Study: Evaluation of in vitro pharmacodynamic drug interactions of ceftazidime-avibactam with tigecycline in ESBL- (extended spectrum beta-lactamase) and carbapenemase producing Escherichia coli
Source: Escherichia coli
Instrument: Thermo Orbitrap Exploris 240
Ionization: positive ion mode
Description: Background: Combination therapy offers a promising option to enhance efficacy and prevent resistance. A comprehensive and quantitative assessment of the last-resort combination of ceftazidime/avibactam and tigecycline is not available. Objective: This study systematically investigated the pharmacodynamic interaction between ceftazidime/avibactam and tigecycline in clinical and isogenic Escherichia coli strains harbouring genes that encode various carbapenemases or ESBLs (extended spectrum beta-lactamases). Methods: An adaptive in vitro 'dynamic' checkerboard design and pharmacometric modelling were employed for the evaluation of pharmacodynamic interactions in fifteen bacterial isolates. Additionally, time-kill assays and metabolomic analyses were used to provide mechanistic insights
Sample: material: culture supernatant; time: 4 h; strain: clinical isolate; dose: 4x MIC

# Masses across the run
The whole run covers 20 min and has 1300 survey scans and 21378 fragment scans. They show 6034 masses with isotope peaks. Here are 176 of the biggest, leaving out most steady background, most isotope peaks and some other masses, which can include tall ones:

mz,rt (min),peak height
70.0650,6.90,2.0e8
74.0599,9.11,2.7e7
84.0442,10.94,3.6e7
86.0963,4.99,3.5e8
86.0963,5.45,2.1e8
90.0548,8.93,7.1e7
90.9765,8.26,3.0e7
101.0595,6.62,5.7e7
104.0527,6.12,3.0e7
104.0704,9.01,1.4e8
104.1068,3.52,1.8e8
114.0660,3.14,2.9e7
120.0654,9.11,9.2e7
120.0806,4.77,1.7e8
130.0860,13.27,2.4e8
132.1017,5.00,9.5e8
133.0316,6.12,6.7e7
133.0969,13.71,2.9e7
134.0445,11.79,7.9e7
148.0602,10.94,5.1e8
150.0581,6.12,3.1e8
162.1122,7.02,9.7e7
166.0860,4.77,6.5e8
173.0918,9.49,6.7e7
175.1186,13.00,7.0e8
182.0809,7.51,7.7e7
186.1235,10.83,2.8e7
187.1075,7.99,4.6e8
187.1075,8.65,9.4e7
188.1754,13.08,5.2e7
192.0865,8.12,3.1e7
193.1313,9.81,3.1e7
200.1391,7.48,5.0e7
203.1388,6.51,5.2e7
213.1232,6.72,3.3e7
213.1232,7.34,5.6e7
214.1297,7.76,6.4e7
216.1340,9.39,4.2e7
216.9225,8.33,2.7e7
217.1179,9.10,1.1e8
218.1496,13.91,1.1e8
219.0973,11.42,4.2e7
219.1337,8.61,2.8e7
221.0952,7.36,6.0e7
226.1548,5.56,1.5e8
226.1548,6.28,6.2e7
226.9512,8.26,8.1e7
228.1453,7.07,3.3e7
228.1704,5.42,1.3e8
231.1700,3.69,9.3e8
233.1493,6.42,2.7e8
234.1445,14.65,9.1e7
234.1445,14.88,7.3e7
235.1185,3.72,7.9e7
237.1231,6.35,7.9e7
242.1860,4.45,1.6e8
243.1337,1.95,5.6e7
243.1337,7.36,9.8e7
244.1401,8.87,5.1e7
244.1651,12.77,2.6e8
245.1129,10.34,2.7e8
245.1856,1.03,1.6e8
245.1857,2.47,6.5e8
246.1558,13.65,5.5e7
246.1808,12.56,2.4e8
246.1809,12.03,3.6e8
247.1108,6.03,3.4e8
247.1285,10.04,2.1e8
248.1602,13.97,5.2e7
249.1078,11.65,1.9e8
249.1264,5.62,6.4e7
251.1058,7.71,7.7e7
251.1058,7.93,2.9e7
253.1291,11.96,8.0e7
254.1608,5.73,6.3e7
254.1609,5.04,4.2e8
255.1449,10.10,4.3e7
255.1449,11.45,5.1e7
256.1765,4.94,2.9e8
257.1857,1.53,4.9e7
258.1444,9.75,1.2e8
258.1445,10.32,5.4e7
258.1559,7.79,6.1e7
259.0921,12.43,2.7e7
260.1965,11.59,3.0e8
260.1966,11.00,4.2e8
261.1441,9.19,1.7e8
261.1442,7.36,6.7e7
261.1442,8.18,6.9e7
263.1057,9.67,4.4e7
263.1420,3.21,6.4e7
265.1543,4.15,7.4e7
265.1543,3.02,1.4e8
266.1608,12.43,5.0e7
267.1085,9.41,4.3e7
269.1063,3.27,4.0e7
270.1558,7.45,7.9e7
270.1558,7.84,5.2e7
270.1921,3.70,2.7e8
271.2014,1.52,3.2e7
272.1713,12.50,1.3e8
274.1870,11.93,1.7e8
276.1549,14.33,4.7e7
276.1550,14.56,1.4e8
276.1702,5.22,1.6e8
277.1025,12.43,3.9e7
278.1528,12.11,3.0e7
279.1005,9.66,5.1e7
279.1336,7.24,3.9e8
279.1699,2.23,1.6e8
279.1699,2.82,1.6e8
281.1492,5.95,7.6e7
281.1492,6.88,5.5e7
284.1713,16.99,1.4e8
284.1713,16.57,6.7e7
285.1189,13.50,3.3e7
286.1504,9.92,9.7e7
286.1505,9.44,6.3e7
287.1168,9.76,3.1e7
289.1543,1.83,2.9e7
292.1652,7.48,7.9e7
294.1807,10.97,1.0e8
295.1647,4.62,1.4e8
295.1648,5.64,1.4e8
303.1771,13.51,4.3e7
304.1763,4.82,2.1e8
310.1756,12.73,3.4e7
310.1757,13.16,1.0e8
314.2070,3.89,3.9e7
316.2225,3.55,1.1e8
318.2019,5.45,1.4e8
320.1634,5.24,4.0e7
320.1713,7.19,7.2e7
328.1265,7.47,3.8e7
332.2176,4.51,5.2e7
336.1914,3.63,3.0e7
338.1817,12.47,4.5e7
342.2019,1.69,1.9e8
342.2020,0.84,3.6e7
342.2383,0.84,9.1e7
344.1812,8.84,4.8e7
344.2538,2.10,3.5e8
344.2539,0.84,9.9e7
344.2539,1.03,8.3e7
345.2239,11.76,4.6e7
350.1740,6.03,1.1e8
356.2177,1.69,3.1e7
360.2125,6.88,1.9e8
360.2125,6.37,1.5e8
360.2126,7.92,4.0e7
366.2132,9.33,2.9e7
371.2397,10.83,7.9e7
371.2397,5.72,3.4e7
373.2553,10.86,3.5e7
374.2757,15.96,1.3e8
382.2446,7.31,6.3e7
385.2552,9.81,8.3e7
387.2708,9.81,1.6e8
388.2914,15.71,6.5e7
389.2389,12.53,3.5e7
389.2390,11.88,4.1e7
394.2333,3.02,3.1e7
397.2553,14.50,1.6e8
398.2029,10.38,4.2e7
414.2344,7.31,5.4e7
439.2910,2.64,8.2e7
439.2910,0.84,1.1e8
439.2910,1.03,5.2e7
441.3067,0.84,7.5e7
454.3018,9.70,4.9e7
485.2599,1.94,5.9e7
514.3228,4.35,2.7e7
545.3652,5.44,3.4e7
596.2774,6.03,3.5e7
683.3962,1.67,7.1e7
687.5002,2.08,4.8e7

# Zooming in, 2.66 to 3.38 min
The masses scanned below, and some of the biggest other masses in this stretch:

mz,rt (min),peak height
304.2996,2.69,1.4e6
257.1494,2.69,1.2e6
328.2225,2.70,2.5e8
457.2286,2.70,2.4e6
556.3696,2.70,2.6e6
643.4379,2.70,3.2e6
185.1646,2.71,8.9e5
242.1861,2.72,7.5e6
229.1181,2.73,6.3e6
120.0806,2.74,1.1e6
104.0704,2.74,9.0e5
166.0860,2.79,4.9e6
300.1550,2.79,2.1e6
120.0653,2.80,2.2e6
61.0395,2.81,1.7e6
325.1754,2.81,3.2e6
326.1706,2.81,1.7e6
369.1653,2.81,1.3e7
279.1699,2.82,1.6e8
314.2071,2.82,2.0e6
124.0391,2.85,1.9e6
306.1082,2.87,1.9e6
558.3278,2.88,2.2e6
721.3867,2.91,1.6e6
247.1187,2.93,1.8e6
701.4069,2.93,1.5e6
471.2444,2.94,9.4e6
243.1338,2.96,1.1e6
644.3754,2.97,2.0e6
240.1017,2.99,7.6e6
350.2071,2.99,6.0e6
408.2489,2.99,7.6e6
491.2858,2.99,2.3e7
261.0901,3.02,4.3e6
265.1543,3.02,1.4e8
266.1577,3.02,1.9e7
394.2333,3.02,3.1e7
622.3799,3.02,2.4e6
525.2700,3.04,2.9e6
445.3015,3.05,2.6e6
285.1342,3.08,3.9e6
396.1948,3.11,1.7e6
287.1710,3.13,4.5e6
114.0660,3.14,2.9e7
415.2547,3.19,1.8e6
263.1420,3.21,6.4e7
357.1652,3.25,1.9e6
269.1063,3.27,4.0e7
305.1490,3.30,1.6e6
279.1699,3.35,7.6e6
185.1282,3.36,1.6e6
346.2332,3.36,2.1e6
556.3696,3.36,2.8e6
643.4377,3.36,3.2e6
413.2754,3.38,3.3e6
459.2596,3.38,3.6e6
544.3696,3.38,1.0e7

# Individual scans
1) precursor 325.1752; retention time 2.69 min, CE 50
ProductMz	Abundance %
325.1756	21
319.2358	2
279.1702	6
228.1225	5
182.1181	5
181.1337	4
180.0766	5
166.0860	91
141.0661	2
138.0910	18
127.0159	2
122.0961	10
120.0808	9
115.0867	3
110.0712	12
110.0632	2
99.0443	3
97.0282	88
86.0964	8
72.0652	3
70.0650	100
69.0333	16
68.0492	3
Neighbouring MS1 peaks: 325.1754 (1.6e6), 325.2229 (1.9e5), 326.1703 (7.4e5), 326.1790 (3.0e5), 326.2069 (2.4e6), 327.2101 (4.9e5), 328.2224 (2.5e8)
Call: C16H25N2O5+; most likely C16H24N2O5 as [M+H]+. No structure assigned.
Fragment ions:
325.1756 = C16H25N2O5+ (precursor)
279.1702 = C15H23N2O3+
228.1225 = C11H18NO4+
182.1181 = C10H16NO2+
166.0860 = C9H12NO2+
138.0910 = C8H12NO+
122.0961 = C8H12N+
120.0808 = C8H10N+
97.0282 = C5H5O2+
86.0964 = C5H12N+
70.0650 = C4H8N+
69.0333 = C4H5O+

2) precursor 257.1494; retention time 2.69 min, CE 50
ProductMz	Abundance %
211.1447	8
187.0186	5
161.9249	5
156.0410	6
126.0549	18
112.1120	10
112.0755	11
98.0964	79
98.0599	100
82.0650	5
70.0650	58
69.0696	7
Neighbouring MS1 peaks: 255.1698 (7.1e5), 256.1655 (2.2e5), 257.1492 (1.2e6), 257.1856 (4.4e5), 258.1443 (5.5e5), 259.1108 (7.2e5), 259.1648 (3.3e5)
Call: The ion is C12H21N2O4+. Class: Carboxylic acids and derivatives.
Ranked candidates for C12H20N2O4 [M+H]+:
CCC(C)C(NC(=O)C1CCCN1C=O)C(=O)O (in silico): 0.06
CC(C)CC(NC(=O)C1CCCN1C=O)C(=O)O (in silico): 0.04
other: 0.90
Fragment ions:
211.1447 = C11H19N2O2+
126.0549 = C6H8NO2+
112.1120 = C7H14N+
112.0755 = C6H10NO+
98.0964 = C6H12N+
98.0599 = C5H8NO+
82.0650 = C5H8N+
70.0650 = C4H8N+
69.0696 = C5H9+

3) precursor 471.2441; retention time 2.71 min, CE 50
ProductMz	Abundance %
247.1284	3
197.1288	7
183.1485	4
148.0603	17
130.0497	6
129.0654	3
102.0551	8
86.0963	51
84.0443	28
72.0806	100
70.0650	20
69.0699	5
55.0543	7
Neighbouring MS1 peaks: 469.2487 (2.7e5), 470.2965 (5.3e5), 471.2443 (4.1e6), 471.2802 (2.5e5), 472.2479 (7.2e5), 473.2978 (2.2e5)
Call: The ion is C21H35N4O8+.
Fragment ions:
197.1288 = C10H17N2O2+
148.0603 = C5H10NO4+
130.0497 = C5H8NO3+
102.0551 = C4H8NO2+
86.0963 = C5H12N+
84.0443 = C4H6NO+
72.0806 = C4H10N+
70.0650 = C4H8N+
69.0699 = C5H9+
55.0543 = C4H7+

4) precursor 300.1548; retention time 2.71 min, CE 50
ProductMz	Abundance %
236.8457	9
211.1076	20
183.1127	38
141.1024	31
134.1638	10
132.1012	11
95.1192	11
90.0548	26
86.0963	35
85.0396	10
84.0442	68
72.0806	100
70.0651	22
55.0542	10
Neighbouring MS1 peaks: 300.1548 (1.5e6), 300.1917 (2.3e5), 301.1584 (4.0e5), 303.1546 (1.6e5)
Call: C13H22N3O5+; most likely C13H21N3O5 as [M+H]+. No structure assigned.
Ranked candidates for C13H21N3O5 [M+H]+:
CC(NC(=O)C(NC(=O)C1CCC(=O)N1)C(C)C)C(=O)O (in silico): 0.16
CC(NC(=O)C1CCC(=O)N1)C(=O)NC(C(=O)O)C(C)C (in silico): 0.03
other: 0.81
Fragment ions:
211.1076 = C10H15N2O3+
183.1127 = C9H15N2O2+
141.1024 = C7H13N2O+
132.1012 = C6H14NO2+
90.0548 = C3H8NO2+
86.0963 = C5H12N+
85.0396 = C3H5N2O+
84.0442 = C4H6NO+
72.0806 = C4H10N+
70.0651 = C4H8N+
55.0542 = C4H7+

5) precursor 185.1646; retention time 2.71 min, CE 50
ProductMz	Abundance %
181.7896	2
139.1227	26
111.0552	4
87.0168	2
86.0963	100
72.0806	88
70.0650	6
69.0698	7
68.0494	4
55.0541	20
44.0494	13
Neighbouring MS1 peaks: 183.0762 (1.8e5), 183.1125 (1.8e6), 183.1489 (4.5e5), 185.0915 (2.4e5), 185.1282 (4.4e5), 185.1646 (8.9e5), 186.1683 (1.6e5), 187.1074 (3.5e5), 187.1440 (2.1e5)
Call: The ion is C10H21N2O+. Class: Carboxylic acids and derivatives.
Fragment ions:
139.1227 = C8H15N2+
86.0963 = C5H12N+
72.0806 = C4H10N+
70.0650 = C4H8N+
69.0698 = C5H9+
68.0494 = C4H6N+
55.0541 = C4H7+
44.0494 = C2H6N+

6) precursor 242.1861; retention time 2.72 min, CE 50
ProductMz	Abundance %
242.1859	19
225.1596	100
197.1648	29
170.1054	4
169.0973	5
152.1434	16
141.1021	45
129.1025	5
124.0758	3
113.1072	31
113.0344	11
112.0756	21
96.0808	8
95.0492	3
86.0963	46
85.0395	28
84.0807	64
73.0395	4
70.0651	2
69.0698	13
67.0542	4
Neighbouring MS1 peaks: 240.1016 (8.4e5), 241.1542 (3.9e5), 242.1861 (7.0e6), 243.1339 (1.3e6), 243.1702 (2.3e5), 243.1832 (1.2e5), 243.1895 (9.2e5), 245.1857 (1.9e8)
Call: C12H24N3O2+; most likely C12H23N3O2 as [M+H]+. No structure assigned.
Ranked candidates for C12H23N3O2 [M+H]+:
3-(4-aminobutyl)-6-(2-methylpropyl)piperazine-2,5-dione, CC(C)CC1NC(=O)C(CCCCN)NC1=O: 0.34
3-(4-aminobutyl)-6-[(2S)-butan-2-yl]piperazine-2,5-dione, CCC(C)C1NC(=O)C(CCCCN)NC1=O (in silico): 0.12
other: 0.54
Fragment ions:
242.1859 = C12H24N3O2+ (precursor)
225.1596 = C12H21N2O2+
197.1648 = C11H21N2O+
169.0973 = C8H13N2O2+
152.1434 = C10H18N+
141.1021 = C7H13N2O+
129.1025 = C6H13N2O+
113.1072 = C6H13N2+
113.0344 = C4H5N2O2+
112.0756 = C6H10NO+
96.0808 = C6H10N+
86.0963 = C5H12N+
85.0395 = C3H5N2O+
84.0807 = C5H10N+
73.0395 = C2H5N2O+
69.0698 = C5H9+
67.0542 = C5H7+

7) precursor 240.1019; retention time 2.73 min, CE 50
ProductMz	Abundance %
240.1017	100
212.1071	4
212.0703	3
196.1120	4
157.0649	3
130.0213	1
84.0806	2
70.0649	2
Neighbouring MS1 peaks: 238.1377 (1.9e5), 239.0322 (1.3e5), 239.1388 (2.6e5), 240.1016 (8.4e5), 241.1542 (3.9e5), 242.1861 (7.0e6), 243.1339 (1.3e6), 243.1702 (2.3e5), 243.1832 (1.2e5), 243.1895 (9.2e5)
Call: Best ion formula, uncertain: C15H14NO2+.
Fragment ions:
240.1017 = C15H14NO2+ (precursor)
212.1071 = C14H14NO+
212.0703 = C13H10NO2+
196.1120 = C14H14N+
157.0649 = C11H9O+
70.0649 = C4H8N+

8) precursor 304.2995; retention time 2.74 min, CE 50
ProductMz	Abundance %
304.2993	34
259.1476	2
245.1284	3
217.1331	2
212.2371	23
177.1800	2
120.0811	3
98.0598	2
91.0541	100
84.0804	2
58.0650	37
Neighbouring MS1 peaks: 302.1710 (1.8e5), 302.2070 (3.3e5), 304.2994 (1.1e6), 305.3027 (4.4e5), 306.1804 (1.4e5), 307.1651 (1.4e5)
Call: The ion is C21H38N+. Class: Benzene and substituted derivatives.
Fragment ions:
304.2993 = C21H38N+ (precursor)
212.2371 = C14H30N+
91.0541 = C7H7+
58.0650 = C3H8N+

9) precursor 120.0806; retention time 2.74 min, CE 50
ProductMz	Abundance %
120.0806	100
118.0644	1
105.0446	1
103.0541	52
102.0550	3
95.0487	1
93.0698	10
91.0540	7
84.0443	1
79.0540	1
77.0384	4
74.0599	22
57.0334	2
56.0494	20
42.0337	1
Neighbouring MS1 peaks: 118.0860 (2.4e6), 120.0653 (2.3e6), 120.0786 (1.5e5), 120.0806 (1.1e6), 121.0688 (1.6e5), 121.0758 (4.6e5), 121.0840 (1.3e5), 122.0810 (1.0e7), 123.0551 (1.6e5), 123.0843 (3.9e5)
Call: The ion is C8H10N+.
Fragment ions:
120.0806 = C8H10N+ (precursor)
103.0541 = C8H7+
93.0698 = C7H9+
91.0540 = C7H7+
77.0384 = C6H5+
56.0494 = C3H6N+

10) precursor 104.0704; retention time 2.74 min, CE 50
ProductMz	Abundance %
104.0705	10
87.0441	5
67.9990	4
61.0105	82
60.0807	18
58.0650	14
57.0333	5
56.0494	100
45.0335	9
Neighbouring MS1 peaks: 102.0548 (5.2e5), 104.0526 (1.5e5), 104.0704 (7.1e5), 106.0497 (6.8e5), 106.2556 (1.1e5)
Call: C4H10NO2+; most likely C4H9NO2 as [M+H]+. No structure assigned.
Fragment ions:
104.0705 = C4H10NO2+ (precursor)
87.0441 = C4H7O2+
60.0807 = C3H10N+
58.0650 = C3H8N+
57.0333 = C3H5O+
56.0494 = C3H6N+
45.0335 = C2H5O+

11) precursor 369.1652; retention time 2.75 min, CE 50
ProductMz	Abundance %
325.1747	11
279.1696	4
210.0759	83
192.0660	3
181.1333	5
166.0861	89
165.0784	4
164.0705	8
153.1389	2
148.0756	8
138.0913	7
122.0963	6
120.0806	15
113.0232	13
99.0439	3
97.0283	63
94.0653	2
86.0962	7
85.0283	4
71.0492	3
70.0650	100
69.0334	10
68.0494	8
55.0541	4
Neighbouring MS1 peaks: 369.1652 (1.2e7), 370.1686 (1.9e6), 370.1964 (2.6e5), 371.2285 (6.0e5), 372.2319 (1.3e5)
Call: C17H25N2O7+; most likely C17H24N2O7 as [M+H]+. No structure assigned. Class: Carboxylic acids and derivatives.
Fragment ions:
325.1747 = C16H25N2O5+
210.0759 = C10H12NO4+
181.1333 = C10H17N2O+
166.0861 = C9H12NO2+
164.0705 = C9H10NO2+
148.0756 = C9H10NO+
138.0913 = C8H12NO+
122.0963 = C8H12N+
120.0806 = C8H10N+
113.0232 = C5H5O3+
97.0283 = C5H5O2+
86.0962 = C5H12N+
85.0283 = C4H5O2+
70.0650 = C4H8N+
69.0334 = C4H5O+
68.0494 = C4H6N+

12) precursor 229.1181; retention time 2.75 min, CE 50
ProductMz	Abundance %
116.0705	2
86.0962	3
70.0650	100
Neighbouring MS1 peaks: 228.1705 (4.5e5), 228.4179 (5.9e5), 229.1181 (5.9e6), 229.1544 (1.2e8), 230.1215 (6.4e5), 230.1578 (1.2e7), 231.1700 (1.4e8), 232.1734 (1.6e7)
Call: C10H17N2O4+; most likely C10H16N2O4 as [M+H]+. No structure assigned. Class: Carboxylic acids and derivatives.
Fragment ions:
70.0650 = C4H8N+

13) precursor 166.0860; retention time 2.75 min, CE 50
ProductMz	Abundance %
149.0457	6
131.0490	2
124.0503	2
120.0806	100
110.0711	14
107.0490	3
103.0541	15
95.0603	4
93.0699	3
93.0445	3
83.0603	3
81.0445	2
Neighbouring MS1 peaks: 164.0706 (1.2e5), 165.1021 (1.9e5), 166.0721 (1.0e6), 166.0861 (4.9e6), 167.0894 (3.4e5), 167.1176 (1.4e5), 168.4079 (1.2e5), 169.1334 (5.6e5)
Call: The ion is C9H12NO2+. Class: Carboxylic acids and derivatives. Possibly formed in the source.
Fragment ions:
120.0806 = C8H10N+
103.0541 = C8H7+

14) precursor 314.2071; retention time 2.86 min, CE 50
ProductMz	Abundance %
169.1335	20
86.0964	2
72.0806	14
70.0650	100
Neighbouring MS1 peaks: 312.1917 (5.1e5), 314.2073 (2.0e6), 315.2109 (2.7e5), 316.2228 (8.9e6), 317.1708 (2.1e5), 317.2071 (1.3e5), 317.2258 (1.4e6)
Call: Tentatively Pro-Val-Val, CC(C)C(NC(=O)C(NC(=O)C1CCCN1)C(C)C)C(=O)O or a related isomer (C15H27N3O4, [M+H]+).
Fragment ions:
169.1335 = C9H17N2O+
72.0806 = C4H10N+
70.0650 = C4H8N+

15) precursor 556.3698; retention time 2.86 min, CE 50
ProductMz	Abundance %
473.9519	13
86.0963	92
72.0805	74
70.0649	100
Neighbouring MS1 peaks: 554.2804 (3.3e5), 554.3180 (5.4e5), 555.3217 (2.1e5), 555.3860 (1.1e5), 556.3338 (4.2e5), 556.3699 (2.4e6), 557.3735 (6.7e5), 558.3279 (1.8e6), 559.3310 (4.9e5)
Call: Best ion formula, uncertain: C27H50N5O7+. This scan alone may not settle the call.
Fragment ions:
86.0963 = C5H12N+
72.0805 = C4H10N+
70.0649 = C4H8N+

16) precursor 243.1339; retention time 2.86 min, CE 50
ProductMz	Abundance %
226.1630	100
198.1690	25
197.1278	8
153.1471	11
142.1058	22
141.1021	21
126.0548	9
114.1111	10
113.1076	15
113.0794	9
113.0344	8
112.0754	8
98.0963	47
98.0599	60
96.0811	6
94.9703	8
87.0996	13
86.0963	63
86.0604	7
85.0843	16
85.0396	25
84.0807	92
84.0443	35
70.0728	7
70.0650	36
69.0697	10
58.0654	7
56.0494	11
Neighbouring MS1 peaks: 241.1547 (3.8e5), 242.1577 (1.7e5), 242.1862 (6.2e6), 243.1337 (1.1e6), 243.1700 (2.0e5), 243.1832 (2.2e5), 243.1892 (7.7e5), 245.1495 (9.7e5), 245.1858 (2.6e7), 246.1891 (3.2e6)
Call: C11H19N2O4+; most likely C11H18N2O4 as [M+H]+. No structure assigned. Class: Carboxylic acids and derivatives. The spectrum may be mixed.
Fragment ions:
197.1278 = C10H17N2O2+
141.1021 = C7H13N2O+
126.0548 = C6H8NO2+
113.1076 = C6H13N2+
113.0344 = C4H5N2O2+
112.0754 = C6H10NO+
98.0963 = C6H12N+
98.0599 = C5H8NO+
96.0811 = C6H10N+
86.0963 = C5H12N+
86.0604 = C4H8NO+
85.0396 = C3H5N2O+
84.0807 = C5H10N+
84.0443 = C4H6NO+
70.0650 = C4H8N+
69.0697 = C5H9+
58.0654 = C3H8N+
56.0494 = C3H6N+

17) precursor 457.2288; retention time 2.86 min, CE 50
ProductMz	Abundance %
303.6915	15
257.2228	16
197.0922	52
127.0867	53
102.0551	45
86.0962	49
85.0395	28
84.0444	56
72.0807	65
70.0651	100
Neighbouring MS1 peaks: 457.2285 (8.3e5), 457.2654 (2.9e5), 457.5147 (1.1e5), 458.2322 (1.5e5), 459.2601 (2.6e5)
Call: Appears at about the same time as scan 12, and together they fit one molecule, C10H16N2O4, as [M+H]+ there and [2M+H]+ here. Going by this scan only: Formula candidates: C20H33N4O8+ 0.65. Top candidate: [M+H]+ of C20H32N4O8. Under C20H33N4O8+: assigned ions: 257.2228 C14H29N2O2+, 197.0922 C9H13N2O3+, 127.0867 C6H11N2O+, 102.0551 C4H8NO2+, 86.0962 C5H12N+, 85.0395 C3H5N2O+, 84.0444 C4H6NO+, 72.0807 C4H10N+, 70.0651 C4H8N+.

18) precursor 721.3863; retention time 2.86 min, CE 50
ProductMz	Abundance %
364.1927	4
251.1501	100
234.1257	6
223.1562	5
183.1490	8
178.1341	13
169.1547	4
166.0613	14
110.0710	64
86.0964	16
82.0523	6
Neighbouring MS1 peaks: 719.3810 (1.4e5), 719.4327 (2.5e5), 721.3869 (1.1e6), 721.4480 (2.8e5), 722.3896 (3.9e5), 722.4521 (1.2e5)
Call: Best ion formula, uncertain: C36H54N6NaO8+. Another ion of the same compound would help confirm this.
Fragment ions:
251.1501 = C12H19N4O2+
234.1257 = C15H17NNa+
183.1490 = C10H19N2O+
178.1341 = C10H16N3+
166.0613 = C7H8N3O2+
110.0710 = C5H8N3+
86.0964 = C5H12N+

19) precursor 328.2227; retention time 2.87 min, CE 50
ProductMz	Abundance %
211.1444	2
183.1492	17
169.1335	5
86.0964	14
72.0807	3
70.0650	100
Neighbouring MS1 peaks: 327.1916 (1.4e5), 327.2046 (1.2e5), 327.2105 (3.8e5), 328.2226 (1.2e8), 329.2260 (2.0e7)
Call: C16H30N3O4+; most likely C16H29N3O4 as [M+H]+. No structure assigned.
Ranked candidates for C16H29N3O4 [M+H]+:
Ile-Pro-Val, CCC(C)C(N)C(=O)N1CCCC1C(=O)NC(C(=O)O)C(C)C: 0.28
Leu-Pro-Val, CC(C)CC(N)C(=O)N1CCCC1C(=O)NC(C(=O)O)C(C)C: 0.10
CCC(C)C(NC(=O)C1CCCN1C(=O)C(N)C(C)C)C(=O)O: 0.03
other: 0.59
Fragment ions:
183.1492 = C10H19N2O+
169.1335 = C9H17N2O+
86.0964 = C5H12N+
70.0650 = C4H8N+

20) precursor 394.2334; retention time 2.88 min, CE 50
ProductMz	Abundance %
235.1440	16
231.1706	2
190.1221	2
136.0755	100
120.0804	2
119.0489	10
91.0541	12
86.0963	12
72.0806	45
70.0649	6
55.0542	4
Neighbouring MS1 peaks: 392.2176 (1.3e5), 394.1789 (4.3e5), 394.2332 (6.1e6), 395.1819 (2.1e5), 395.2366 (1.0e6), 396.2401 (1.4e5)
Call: Tentatively Tyr-Val-Leu, CC(C)CC(NC(=O)C(NC(=O)C(N)Cc1ccc(O)cc1)C(C)C)C(=O)O or a related isomer (C20H31N3O5, [M+H]+).
Ranked candidates for C20H31N3O5 [M+H]+:
Tyr-Val-Leu, CC(C)CC(NC(=O)C(NC(=O)C(N)Cc1ccc(O)cc1)C(C)C)C(=O)O: 0.25
Tyr-Val-Ile, CCC(C)C(NC(=O)C(NC(=O)C(N)Cc1ccc(O)cc1)C(C)C)C(=O)O: 0.07
other: 0.68
Fragment ions:
235.1440 = C13H19N2O2+
136.0755 = C8H10NO+
119.0489 = C8H7O+
91.0541 = C7H7+
86.0963 = C5H12N+
72.0806 = C4H10N+
70.0649 = C4H8N+
55.0542 = C4H7+

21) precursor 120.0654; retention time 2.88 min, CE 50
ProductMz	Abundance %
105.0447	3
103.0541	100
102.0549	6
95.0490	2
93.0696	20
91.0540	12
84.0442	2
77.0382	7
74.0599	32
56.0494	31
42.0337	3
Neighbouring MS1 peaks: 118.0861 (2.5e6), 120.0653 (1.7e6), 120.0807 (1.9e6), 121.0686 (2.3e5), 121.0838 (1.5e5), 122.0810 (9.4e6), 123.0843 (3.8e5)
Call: The ion is C4H10NO3+. The spectrum may be mixed.

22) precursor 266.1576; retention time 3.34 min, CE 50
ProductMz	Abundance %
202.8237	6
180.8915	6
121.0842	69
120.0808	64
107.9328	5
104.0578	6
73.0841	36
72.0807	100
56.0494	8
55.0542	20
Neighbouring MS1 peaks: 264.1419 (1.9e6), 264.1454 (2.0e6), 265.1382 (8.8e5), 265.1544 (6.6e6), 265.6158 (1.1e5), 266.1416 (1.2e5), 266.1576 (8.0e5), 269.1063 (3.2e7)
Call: Best ion formula, uncertain: C14H21N2O3+. Class: Carboxylic acids and derivatives. The selected precursor is its M+1 isotope peak.

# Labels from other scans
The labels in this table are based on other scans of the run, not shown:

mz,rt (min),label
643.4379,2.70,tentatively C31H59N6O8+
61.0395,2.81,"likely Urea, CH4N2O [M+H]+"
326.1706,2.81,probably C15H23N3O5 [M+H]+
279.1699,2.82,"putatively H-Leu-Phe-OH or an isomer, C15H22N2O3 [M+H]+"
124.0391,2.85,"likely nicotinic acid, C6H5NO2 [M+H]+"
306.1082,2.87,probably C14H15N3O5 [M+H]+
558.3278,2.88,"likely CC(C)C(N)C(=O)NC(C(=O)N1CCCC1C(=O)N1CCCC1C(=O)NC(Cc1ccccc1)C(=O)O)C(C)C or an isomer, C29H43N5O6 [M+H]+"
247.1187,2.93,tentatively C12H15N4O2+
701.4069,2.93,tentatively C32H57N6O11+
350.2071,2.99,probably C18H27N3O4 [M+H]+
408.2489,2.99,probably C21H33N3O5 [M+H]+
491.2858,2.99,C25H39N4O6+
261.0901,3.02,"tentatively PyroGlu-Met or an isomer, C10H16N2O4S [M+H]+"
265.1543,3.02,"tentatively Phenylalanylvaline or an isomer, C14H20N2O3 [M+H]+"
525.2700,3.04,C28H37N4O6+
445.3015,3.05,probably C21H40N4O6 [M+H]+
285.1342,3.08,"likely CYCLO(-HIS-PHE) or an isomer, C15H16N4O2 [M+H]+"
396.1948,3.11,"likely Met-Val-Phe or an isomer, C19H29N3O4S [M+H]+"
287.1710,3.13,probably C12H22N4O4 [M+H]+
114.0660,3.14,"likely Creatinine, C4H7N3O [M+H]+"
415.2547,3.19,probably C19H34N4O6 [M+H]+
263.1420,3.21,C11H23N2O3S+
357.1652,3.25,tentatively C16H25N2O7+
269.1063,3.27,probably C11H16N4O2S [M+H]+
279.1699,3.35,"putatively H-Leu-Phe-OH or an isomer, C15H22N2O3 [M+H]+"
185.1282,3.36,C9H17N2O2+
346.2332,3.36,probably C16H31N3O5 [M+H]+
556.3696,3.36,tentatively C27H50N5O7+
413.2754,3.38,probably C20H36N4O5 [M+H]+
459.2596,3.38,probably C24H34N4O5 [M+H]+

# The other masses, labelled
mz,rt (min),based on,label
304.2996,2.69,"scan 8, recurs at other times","C21H38N+ (perhaps background, or a peak's tail)"
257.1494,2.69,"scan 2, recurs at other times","C12H21N2O4+ (perhaps background, or a peak's tail)"
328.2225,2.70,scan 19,probably C16H29N3O4 [M+H]+
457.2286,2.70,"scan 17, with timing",probably [2M+H]+ of the molecule that gives 229.1181 (C10H16N2O4)
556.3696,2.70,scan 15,tentatively C27H50N5O7+
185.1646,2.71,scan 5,C10H21N2O+
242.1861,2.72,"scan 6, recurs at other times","probably C12H23N3O2 [M+H]+ (perhaps background, or a peak's tail)"
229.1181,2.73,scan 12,probably C10H16N2O4 [M+H]+
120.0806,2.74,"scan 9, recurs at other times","C8H10N+ (perhaps background, or a peak's tail)"
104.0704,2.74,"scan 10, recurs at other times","probably C4H9NO2 [M+H]+ (perhaps background, or a peak's tail)"
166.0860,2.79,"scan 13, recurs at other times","C9H12NO2+ (perhaps background, or a peak's tail)"
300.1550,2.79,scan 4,probably C13H21N3O5 [M+H]+
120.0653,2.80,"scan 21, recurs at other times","probably C4H10NO3+ (the spectrum may be mixed) (perhaps background, or a peak's tail)"
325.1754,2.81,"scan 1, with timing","C16H25N2O5+, probably an in-source fragment of the molecule that gives 369.1653 (C17H24N2O7)"
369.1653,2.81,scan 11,probably C17H24N2O7 [M+H]+
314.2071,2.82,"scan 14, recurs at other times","tentatively Pro-Val-Val or an isomer, C15H27N3O4 [M+H]+ (perhaps background, or a peak's tail)"
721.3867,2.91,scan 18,tentatively C36H54N6NaO8+
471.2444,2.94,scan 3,C21H35N4O8+
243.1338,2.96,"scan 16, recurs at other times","probably C11H18N2O4 [M+H]+ (the spectrum may be mixed) (perhaps background, or a peak's tail)"
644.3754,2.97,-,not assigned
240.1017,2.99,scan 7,tentatively C15H14NO2+
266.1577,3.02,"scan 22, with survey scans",probably an isotope peak of 265.1543
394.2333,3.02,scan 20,"tentatively Tyr-Val-Leu or an isomer, C20H31N3O5 [M+H]+"
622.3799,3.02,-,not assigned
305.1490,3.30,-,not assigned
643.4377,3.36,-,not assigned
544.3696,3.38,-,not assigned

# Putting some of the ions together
- At 2.73 min, 2 masses probably come from one molecule, C10H16N2O4: 229.1181 [M+H]+ and 457.2286 [2M+H]+.
- At 2.81 min, 2 masses probably come from one molecule, C17H24N2O7: 369.1653 [M+H]+ and 325.1754 fragment.